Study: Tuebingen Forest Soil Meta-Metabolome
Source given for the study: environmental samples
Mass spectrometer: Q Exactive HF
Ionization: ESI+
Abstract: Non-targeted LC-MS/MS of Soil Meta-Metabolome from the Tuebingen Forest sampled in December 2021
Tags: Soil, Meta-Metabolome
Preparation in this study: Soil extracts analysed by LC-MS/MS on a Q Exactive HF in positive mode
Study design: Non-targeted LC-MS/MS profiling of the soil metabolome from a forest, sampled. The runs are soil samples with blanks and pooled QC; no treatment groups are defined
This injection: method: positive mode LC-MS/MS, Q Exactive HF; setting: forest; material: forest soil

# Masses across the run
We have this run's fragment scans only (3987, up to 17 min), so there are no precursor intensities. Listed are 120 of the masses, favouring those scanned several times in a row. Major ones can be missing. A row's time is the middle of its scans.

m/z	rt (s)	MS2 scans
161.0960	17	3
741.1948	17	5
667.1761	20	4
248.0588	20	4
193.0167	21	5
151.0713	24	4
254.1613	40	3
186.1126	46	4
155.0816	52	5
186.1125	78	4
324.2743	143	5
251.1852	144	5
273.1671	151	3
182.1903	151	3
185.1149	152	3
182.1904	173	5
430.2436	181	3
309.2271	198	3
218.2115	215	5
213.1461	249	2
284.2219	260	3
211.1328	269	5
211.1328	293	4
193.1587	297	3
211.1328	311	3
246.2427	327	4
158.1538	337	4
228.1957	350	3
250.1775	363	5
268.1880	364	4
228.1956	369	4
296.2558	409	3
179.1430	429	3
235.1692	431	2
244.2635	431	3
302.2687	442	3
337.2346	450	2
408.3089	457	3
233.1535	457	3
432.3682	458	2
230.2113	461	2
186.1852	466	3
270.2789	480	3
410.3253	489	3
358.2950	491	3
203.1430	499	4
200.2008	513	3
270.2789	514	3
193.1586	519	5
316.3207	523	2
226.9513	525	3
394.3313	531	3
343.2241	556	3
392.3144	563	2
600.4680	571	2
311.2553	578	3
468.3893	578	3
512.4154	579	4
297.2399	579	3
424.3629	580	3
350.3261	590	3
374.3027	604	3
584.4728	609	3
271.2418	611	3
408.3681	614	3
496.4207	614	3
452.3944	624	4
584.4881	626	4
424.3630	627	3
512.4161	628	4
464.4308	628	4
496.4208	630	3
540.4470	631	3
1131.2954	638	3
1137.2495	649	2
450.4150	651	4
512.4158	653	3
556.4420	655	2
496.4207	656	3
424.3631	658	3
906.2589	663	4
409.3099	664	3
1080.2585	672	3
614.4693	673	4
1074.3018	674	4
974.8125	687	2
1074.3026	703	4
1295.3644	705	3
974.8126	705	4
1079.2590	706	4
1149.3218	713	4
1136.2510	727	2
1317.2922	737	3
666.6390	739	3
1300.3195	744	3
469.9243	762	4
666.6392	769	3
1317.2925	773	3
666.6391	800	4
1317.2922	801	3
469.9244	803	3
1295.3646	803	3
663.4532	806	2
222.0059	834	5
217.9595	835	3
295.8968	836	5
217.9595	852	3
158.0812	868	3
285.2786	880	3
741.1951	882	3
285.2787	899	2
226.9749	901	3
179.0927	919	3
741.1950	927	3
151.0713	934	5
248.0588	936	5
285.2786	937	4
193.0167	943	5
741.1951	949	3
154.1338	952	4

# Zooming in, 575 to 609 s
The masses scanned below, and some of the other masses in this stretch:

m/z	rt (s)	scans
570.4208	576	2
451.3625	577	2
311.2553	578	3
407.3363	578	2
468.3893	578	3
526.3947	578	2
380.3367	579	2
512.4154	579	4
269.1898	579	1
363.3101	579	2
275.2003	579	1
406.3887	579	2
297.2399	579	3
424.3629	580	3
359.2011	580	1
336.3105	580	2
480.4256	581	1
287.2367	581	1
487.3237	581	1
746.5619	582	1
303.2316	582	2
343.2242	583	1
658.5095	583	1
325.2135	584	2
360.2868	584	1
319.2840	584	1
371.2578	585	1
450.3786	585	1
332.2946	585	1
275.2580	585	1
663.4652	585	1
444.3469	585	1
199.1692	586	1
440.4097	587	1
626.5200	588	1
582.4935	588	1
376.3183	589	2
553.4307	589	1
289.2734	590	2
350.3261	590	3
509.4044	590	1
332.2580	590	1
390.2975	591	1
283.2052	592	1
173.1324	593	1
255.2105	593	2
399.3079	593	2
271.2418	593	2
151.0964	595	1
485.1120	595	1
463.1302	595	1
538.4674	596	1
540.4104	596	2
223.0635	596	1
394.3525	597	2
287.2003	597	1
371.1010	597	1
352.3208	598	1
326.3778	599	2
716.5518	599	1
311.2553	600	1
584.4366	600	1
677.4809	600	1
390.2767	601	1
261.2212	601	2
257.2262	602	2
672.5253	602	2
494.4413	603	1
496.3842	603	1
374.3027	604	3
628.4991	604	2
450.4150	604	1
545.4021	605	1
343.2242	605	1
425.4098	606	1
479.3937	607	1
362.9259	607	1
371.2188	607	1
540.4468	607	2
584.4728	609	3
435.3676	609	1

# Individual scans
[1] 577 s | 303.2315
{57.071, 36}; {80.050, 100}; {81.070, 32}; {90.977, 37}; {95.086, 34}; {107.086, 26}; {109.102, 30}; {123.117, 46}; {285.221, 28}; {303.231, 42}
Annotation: The ion is C20H31O2+.
Peaks: 303.231: C20H31O2+ (precursor); 285.221: C20H29O+; 123.117: C9H15+; 109.102: C8H13+; 107.086: C8H11+; 95.086: C7H11+; 81.070: C6H9+; 57.071: C4H9+

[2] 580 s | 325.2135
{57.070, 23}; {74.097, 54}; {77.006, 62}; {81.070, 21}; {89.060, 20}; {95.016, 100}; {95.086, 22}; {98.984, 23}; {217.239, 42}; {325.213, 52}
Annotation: The ion is C20H30NaO2+. This ion alone may not settle the call. Much of the strong signal is not assigned to this ion.

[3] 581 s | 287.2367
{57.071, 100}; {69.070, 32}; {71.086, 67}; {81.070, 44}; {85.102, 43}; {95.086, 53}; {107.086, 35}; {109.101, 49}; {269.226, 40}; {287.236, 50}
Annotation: Low-mass fragments fit 109.101 C8H13+, 107.086 C8H11+, 95.086 C7H11+, 85.102 C6H13+, 81.070 C6H9+, 71.086 C5H11+, 69.070 C5H9+.

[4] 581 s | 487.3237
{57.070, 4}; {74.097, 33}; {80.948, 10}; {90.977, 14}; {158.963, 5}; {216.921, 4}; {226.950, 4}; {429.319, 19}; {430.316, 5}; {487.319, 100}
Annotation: Low-mass fragments fit 74.097 C4H12N+, 57.070 C4H9+.

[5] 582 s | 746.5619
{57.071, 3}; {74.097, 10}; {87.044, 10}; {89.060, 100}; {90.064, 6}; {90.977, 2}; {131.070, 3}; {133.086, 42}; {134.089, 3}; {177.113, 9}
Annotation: Ion C37H80NO13+, likely [M+NH4]+ of C37H76O13; structure open. Likely class: Organooxygen compounds.
Peaks: 177.113: C8H17O4+; 133.086: C6H13O3+; 89.060: C4H9O2+; 87.044: C4H7O2+
Candidates for C37H76O13 [M+NH4]+, with the chance of each: CCCCCCCCCCCCCOCCOCCOCCOCCOCCOCCOCCOCCOCCOCCOCCOCCO 0.46; CC(C)CCCCCCCCCCOCCOCCOCCOCCOCCOCCOCCOCCOCCOCCOCCOCCO 0.04; something else 0.50

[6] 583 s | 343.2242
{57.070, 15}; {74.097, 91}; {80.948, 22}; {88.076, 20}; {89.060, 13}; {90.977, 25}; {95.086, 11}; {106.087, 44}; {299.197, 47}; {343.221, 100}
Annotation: The ion is C20H32NaO3+. This ion alone may not settle the call.

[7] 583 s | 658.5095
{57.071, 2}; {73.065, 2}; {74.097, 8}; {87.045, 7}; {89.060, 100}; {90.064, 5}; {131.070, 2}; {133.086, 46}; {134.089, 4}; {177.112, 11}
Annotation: Ion C33H72NO11+, likely [M+NH4]+ of C33H68O11; structure open. Likely class: Organooxygen compounds.
Peaks: 177.112: C8H17O4+; 133.086: C6H13O3+; 89.060: C4H9O2+; 87.045: C4H7O2+
Candidates for C33H68O11 [M+NH4]+, with the chance of each: C13-Alcohol-10-ethoxylate, CCCCCCCCCCCCCOCCOCCOCCOCCOCCOCCOCCOCCOCCOCCO 0.23; CCCCCCCCCCCC(C)OCCOCCOCCOCCOCCOCCOCCOCCOCCOCCO 0.20; CC(C)CCCCCCCCCCOCCOCCOCCOCCOCCOCCOCCOCCOCCOCCO 0.05; something else 0.52

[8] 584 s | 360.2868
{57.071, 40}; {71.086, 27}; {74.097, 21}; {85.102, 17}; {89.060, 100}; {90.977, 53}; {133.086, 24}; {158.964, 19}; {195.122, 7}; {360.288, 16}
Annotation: Low-mass fragments fit 133.086 C6H13O3+, 89.060 C4H9O2+, 85.102 C6H13+, 74.097 C4H12N+, 71.086 C5H11+. Often a marker: 133.086 (polyethylene glycol unit), 89.060 (polyethylene glycol unit); isomers are possible.

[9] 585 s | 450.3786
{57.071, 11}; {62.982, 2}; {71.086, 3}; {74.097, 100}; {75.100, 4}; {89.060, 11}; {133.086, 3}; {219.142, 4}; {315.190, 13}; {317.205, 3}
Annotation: Ion formula probably C24H52NO6+.
Peaks: 74.097: C4H12N+; 57.071: C4H9+

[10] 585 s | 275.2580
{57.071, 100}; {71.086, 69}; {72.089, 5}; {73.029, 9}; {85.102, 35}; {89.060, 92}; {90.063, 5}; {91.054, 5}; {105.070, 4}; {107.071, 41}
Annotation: [M+H]+ of C16H34O3; probably 2-(2-dodecoxyethoxy)ethanol, CCCCCCCCCCCCOCCOCCO or a near isomer. Likely class: Organooxygen compounds.
Peaks: 107.071: C4H11O3+; 85.102: C6H13+; 73.029: C3H5O2+; 71.086: C5H11+; 57.071: C4H9+

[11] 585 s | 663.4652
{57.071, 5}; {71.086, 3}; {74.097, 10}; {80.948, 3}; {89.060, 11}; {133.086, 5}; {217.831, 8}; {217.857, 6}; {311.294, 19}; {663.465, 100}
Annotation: Appears at about the same time as scan 7, and the two masses fit one molecule, C33H68O11, as [M+NH4]+ there and [M+Na]+ here. That would make the ion C33H68NaO11+.

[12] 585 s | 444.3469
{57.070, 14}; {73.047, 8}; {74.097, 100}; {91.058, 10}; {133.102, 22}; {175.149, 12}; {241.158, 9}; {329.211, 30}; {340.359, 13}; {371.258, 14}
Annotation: Ion C28H46NO3+, likely [M+H]+ of C28H45NO3; structure open.
Peaks: 241.158: C17H21O+; 175.149: C13H19+; 133.102: C10H13+; 74.097: C4H12N+; 57.070: C4H9+
Candidates for C28H45NO3 [M+H]+, with the chance of each: CC(C)CNC(=O)CCC(C)C1CCC2C3C(=O)CC4CC(=O)CCC4(C)C3CCC12C (in silico) 0.15; CC1CC2NC(=O)C=CC2(C)C2CCC3(C)C(C(C)CCC(=O)OC(C)(C)C)CCC3C12 0.03; something else 0.82

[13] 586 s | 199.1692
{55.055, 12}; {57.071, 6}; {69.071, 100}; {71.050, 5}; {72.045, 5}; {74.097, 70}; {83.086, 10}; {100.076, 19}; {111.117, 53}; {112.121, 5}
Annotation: Ion C12H23O2+, likely [M+H]+ of C12H22O2; structure open.
Peaks: 111.117: C8H15+; 83.086: C6H11+; 71.050: C4H7O+; 69.071: C5H9+; 57.071: C4H9+; 55.055: C4H7+

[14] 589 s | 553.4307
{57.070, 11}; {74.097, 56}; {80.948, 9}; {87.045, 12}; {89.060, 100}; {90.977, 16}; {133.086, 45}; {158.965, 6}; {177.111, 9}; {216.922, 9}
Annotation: The ion is C29H61O9+. This ion alone may not settle the call.
Peaks: 133.086: C6H13O3+; 89.060: C4H9O2+; 87.045: C4H7O2+; 57.070: C4H9+

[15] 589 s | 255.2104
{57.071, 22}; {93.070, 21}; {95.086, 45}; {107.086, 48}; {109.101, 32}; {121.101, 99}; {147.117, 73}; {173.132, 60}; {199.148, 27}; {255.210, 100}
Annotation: The ion is C19H27+. Likely class: Steroids and steroid derivatives.
Peaks: 255.210: C19H27+ (precursor); 199.148: C15H19+; 173.132: C13H17+; 147.117: C11H15+; 121.101: C9H13+; 109.101: C8H13+; 107.086: C8H11+; 95.086: C7H11+; 93.070: C7H9+; 57.071: C4H9+

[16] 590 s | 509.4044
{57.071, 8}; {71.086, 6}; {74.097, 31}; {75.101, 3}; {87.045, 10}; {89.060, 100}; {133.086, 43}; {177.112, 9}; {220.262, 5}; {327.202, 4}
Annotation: Ion C27H57O8+, likely [M+H]+ of C27H56O8; structure open. Likely class: Organooxygen compounds.
Peaks: 87.045: C4H7O2+; 71.086: C5H11+; 57.071: C4H9+
Candidates for C27H56O8 [M+H]+, with the chance of each: CCCCCCCCCCCCCOCCOCCOCCOCCOCCOCCOCCO 0.17; CCCCCCCCCCCC(C)OCCOCCOCCOCCOCCOCCOCCO (in silico) 0.08; CC(C)CCCCCCCCCCOCCOCCOCCOCCOCCOCCOCCO 0.04; something else 0.71

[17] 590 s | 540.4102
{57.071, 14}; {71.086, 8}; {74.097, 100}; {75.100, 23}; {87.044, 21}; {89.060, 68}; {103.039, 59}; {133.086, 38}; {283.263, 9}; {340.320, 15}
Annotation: Ion formula probably C27H58NO9+.
Peaks: 283.263: C18H35O2+; 133.086: C6H13O3+; 103.039: C4H7O3+; 89.060: C4H9O2+; 87.044: C4H7O2+; 71.086: C5H11+; 57.071: C4H9+

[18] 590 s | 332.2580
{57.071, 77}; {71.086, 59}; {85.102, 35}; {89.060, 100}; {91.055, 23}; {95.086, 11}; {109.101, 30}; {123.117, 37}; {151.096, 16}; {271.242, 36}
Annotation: Ion C21H34NO2+, likely [M+NH4]+ of C21H30O2; structure open.
Peaks: 123.117: C9H15+; 109.101: C8H13+; 95.086: C7H11+; 91.055: C7H7+; 85.102: C6H13+; 71.086: C5H11+; 57.071: C4H9+

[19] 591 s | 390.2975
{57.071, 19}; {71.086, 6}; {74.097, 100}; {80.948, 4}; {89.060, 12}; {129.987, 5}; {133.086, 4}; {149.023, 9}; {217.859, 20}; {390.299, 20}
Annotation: The ion is C22H41NNaO3+. This ion alone may not settle the call.
Peaks: 390.299: C22H41NNaO3+ (precursor); 74.097: C4H12N+; 71.086: C5H11+; 57.071: C4H9+

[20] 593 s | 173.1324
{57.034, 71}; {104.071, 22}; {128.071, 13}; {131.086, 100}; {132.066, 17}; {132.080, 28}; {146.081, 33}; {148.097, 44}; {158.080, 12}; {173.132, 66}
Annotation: The ion is C13H17+. This scan alone may not settle the call. Much of the strong signal is not assigned to this ion.

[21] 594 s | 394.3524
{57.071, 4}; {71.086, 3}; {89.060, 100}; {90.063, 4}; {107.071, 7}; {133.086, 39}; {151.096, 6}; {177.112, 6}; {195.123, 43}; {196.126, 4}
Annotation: Ion C21H48NO5+, likely [M+NH4]+ of C21H44O5; structure open. Likely class: Organooxygen compounds.
Peaks: 195.123: C8H19O5+; 151.096: C6H15O4+; 107.071: C4H11O3+
Candidates for C21H44O5 [M+NH4]+, with the chance of each: 2-[2-[2-(2-tridecoxyethoxy)ethoxy]ethoxy]ethanol, CCCCCCCCCCCCCOCCOCCOCCOCCO 0.13; 2-[2-[2-(2-tridecan-7-yloxyethoxy)ethoxy]ethoxy]ethanol, CCCCCCC(CCCCCC)OCCOCCOCCOCCO 0.06; CCCCCCCCCCCC(C)OCCOCCOCCOCCO (in silico) 0.04; something else 0.77

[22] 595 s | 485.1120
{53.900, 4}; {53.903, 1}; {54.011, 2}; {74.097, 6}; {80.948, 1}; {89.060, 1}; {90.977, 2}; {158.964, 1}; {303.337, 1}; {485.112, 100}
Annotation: The ion is C23H21F3N2NaO3S+. This ion alone may not settle the call.
Peaks: 485.112: C23H21F3N2NaO3S+ (precursor); 158.964: C2HFN2NaO2S+; 74.097: C4H12N+

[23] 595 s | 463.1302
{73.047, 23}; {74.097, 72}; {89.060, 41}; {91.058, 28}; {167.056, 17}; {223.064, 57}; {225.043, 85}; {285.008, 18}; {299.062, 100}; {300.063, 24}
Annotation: Likely siloxane background ion.

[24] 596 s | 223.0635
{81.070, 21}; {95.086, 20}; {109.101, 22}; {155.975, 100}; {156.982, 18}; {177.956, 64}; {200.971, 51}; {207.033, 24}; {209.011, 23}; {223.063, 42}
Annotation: Low-mass fragments fit 95.086 C7H11+, 81.070 C6H9+.

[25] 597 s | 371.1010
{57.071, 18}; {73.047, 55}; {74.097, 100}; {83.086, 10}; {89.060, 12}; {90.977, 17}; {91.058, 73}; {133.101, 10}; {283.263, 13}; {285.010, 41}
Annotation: Low-mass fragments fit 133.101 C10H13+, 89.060 C4H9O2+, 83.086 C6H11+, 74.097 C4H12N+, 57.071 C4H9+.

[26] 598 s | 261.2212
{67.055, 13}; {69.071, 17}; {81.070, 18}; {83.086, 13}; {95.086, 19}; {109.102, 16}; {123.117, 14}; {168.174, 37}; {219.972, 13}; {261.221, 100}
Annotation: The ion is C18H29O+.
Peaks: 261.221: C18H29O+ (precursor); 123.117: C9H15+; 109.102: C8H13+; 95.086: C7H11+; 83.086: C6H11+; 81.070: C6H9+; 69.071: C5H9+; 67.055: C5H7+

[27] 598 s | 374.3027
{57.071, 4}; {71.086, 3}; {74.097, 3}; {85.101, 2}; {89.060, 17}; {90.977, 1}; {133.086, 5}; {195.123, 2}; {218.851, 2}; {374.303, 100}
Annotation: The ion is C22H41NNaO2+. This ion alone may not settle the call.
Peaks: 374.303: C22H41NNaO2+ (precursor); 85.101: C6H13+; 74.097: C4H12N+; 71.086: C5H11+; 57.071: C4H9+

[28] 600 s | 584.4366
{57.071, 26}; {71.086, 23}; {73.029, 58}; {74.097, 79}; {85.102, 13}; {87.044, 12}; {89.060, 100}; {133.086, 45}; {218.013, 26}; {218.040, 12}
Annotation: The ion is C29H62NO10+.
Peaks: 133.086: C6H13O3+; 89.060: C4H9O2+; 87.044: C4H7O2+; 85.102: C6H13+; 73.029: C3H5O2+; 71.086: C5H11+; 57.071: C4H9+

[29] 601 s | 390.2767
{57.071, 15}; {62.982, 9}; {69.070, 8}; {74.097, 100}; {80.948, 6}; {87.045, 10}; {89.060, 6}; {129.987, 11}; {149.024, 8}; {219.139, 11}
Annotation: Ion formula probably C22H41KNO2+. This ion alone may not settle the call.
Peaks: 87.045: C4H7O2+; 74.097: C4H12N+; 69.070: C5H9+; 57.071: C4H9+

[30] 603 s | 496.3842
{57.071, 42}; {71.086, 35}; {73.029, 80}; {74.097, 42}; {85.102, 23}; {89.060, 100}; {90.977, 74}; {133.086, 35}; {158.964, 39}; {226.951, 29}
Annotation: The ion is C25H54NO8+.
Peaks: 133.086: C6H13O3+; 89.060: C4H9O2+; 85.102: C6H13+; 73.029: C3H5O2+; 71.086: C5H11+; 57.071: C4H9+

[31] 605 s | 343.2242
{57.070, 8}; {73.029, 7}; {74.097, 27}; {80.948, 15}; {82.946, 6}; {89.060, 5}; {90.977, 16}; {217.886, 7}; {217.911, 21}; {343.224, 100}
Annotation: The ion is C20H32NaO3+. This ion alone may not settle the call.

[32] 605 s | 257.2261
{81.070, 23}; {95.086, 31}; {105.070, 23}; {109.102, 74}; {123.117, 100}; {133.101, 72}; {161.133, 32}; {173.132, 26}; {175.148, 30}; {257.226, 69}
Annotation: The ion is C19H29+.
Peaks: 257.226: C19H29+ (precursor); 175.148: C13H19+; 173.132: C13H17+; 161.133: C12H17+; 133.101: C10H13+; 123.117: C9H15+; 109.102: C8H13+; 105.070: C8H9+; 95.086: C7H11+; 81.070: C6H9+

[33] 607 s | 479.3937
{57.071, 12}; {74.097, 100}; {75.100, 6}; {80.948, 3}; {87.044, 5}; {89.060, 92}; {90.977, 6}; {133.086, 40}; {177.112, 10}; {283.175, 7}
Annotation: Ion C26H55O7+, likely [M+H]+ of C26H54O7; structure open. Likely class: Organooxygen compounds.
Peaks: 87.044: C4H7O2+; 57.071: C4H9+
Candidates for C26H54O7 [M+H]+, with the chance of each: 3,6,9,12,15,18-Hexaoxadotriacontan-1-ol, CCCCCCCCCCCCCCOCCOCCOCCOCCOCCOCCO 0.40; something else 0.60

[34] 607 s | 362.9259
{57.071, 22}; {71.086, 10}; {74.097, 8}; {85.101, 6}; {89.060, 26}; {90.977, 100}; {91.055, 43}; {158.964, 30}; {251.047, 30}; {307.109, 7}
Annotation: Low-mass fragments fit 91.055 C7H7+, 89.060 C4H9O2+, 85.101 C6H13+, 74.097 C4H12N+, 71.086 C5H11+. Often a marker: 91.055 (benzyl or tropylium), 89.060 (polyethylene glycol unit); isomers are possible.

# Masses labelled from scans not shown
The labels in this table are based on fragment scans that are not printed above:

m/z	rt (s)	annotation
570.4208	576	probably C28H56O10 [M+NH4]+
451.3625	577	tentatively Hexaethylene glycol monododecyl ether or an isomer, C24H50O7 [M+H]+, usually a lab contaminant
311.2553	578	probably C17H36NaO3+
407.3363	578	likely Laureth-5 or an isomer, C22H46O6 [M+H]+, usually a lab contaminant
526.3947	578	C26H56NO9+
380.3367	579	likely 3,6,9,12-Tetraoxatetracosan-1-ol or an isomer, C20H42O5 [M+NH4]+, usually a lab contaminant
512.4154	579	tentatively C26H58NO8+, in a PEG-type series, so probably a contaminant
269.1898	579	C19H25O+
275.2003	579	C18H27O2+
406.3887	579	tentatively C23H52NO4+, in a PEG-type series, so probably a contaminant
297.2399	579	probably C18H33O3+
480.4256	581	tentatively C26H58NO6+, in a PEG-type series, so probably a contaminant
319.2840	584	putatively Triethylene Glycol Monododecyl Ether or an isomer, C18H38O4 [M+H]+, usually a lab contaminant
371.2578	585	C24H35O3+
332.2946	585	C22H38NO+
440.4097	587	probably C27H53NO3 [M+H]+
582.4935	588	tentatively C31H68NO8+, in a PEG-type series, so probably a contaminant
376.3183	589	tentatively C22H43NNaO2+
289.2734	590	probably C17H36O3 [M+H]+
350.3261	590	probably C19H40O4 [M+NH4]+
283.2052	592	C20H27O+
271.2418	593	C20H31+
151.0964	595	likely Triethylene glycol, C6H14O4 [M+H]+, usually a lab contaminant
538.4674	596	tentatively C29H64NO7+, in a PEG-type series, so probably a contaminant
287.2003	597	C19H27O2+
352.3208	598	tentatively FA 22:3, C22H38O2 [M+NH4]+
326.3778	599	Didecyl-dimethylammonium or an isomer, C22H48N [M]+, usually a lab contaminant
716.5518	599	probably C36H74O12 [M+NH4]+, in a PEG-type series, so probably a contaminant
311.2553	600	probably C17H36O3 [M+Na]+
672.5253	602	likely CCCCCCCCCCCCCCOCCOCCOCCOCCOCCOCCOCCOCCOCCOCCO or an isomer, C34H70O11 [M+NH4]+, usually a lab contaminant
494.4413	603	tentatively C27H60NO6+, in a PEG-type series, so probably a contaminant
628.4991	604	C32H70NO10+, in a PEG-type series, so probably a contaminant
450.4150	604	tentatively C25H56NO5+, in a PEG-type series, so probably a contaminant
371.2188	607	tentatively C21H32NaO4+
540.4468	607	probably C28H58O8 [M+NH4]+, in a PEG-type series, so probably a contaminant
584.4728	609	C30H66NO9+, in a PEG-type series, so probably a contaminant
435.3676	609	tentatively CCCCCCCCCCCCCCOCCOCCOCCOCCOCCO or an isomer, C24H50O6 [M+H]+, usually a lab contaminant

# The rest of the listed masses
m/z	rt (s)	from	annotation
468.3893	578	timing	probably [M+NH4]+ of the molecule that gives 451.3625 (tentatively Hexaethylene glycol monododecyl ether or an isomer), usually a lab contaminant
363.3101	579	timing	probably [M+H]+ of the molecule that gives 380.3367 (likely 3,6,9,12-Tetraoxatetracosan-1-ol or an isomer), usually a lab contaminant
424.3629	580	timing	probably [M+NH4]+ of the molecule that gives 407.3363 (likely Laureth-5 or an isomer), usually a lab contaminant
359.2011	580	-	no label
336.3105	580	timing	probably [M+NH4]+ of the molecule that gives 319.2840 (putatively Triethylene Glycol Monododecyl Ether or an isomer), usually a lab contaminant
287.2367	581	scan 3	no label
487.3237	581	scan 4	no label
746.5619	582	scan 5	probably C37H76O13 [M+NH4]+
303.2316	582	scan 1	C20H31O2+
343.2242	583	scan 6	probably C20H32NaO3+
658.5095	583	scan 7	probably C33H68O11 [M+NH4]+
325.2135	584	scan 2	probably C20H30NaO2+ (the spectrum may be mixed)
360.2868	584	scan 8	no label
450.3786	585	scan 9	tentatively C24H52NO6+
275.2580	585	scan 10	likely 2-(2-dodecoxyethoxy)ethanol or an isomer, C16H34O3 [M+H]+, usually a lab contaminant
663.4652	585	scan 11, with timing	probably [M+Na]+ of the molecule that gives 658.5095 (C33H68O11)
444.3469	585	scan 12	probably C28H45NO3 [M+H]+
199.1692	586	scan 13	probably C12H22O2 [M+H]+
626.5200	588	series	probably a PEG-type polymer or detergent, in a series 44.026 Da apart in neutral mass
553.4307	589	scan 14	probably C29H61O9+
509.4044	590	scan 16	probably C27H56O8 [M+H]+
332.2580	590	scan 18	probably C21H30O2 [M+NH4]+
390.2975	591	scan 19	probably C22H41NNaO3+
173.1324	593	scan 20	probably C13H17+ (the spectrum may be mixed)
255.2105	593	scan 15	C19H27+
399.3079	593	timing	probably [M+Na]+ of the molecule that gives 394.3525 (C21H44O5)
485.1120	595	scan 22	probably C23H21F3N2NaO3S+
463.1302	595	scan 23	probably a siloxane background ion
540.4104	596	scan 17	tentatively C27H58NO9+
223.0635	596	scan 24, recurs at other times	no label (perhaps background, or a peak's tail)
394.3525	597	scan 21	probably C21H44O5 [M+NH4]+
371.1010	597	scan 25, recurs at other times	no label (perhaps background, or a peak's tail)
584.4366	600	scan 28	C29H62NO10+
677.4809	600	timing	probably [M+Na]+ of the molecule that gives 672.5253 (C34H70O11), usually a lab contaminant
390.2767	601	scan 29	tentatively C22H41KNO2+
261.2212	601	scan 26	C18H29O+
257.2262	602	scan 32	C19H29+
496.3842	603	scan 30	C25H54NO8+
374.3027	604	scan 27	probably C22H41NNaO2+
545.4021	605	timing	probably [M+Na]+ of the molecule that gives 540.4468 (C28H58O8), in a PEG-type series, so probably a contaminant
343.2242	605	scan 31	probably C20H32NaO3+
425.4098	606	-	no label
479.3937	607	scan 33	probably C26H54O7 [M+H]+
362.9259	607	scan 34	no label

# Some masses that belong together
- At 577 s, 2 masses probably come from one molecule, tentatively Hexaethylene glycol monododecyl ether or an isomer (C24H50O7), usually a lab contaminant: 451.3625 [M+H]+ and 468.3893 [M+NH4]+.
- At 578 s, 2 masses probably come from one molecule, likely Laureth-5 or an isomer (C22H46O6), usually a lab contaminant: 407.3363 [M+H]+ and 424.3629 [M+NH4]+.
- At 579 s, 2 masses probably come from one molecule, likely 3,6,9,12-Tetraoxatetracosan-1-ol or an isomer (C20H42O5), usually a lab contaminant: 380.3367 [M+NH4]+ and 363.3101 [M+H]+.
- At 583 s, 2 masses probably come from one molecule, C33H68O11: 658.5095 [M+NH4]+ and 663.4652 [M+Na]+.
- At 584 s, 2 masses probably come from one molecule, putatively Triethylene Glycol Monododecyl Ether or an isomer (C18H38O4), usually a lab contaminant: 319.2840 [M+H]+ and 336.3105 [M+NH4]+.
- At 597 s, 2 masses probably come from one molecule, C21H44O5: 394.3525 [M+NH4]+ and 399.3079 [M+Na]+.
- At 602 s, 2 masses probably come from one molecule, likely CCCCCCCCCCCCCCOCCOCCOCCOCCOCCOCCOCCOCCOCCOCCO or an isomer (C34H70O11), usually a lab contaminant: 672.5253 [M+NH4]+ and 677.4809 [M+Na]+.
- At 607 s, 2 masses probably come from one molecule, C28H58O8, in a PEG-type series, so probably a contaminant: 540.4468 [M+NH4]+ and 545.4021 [M+Na]+.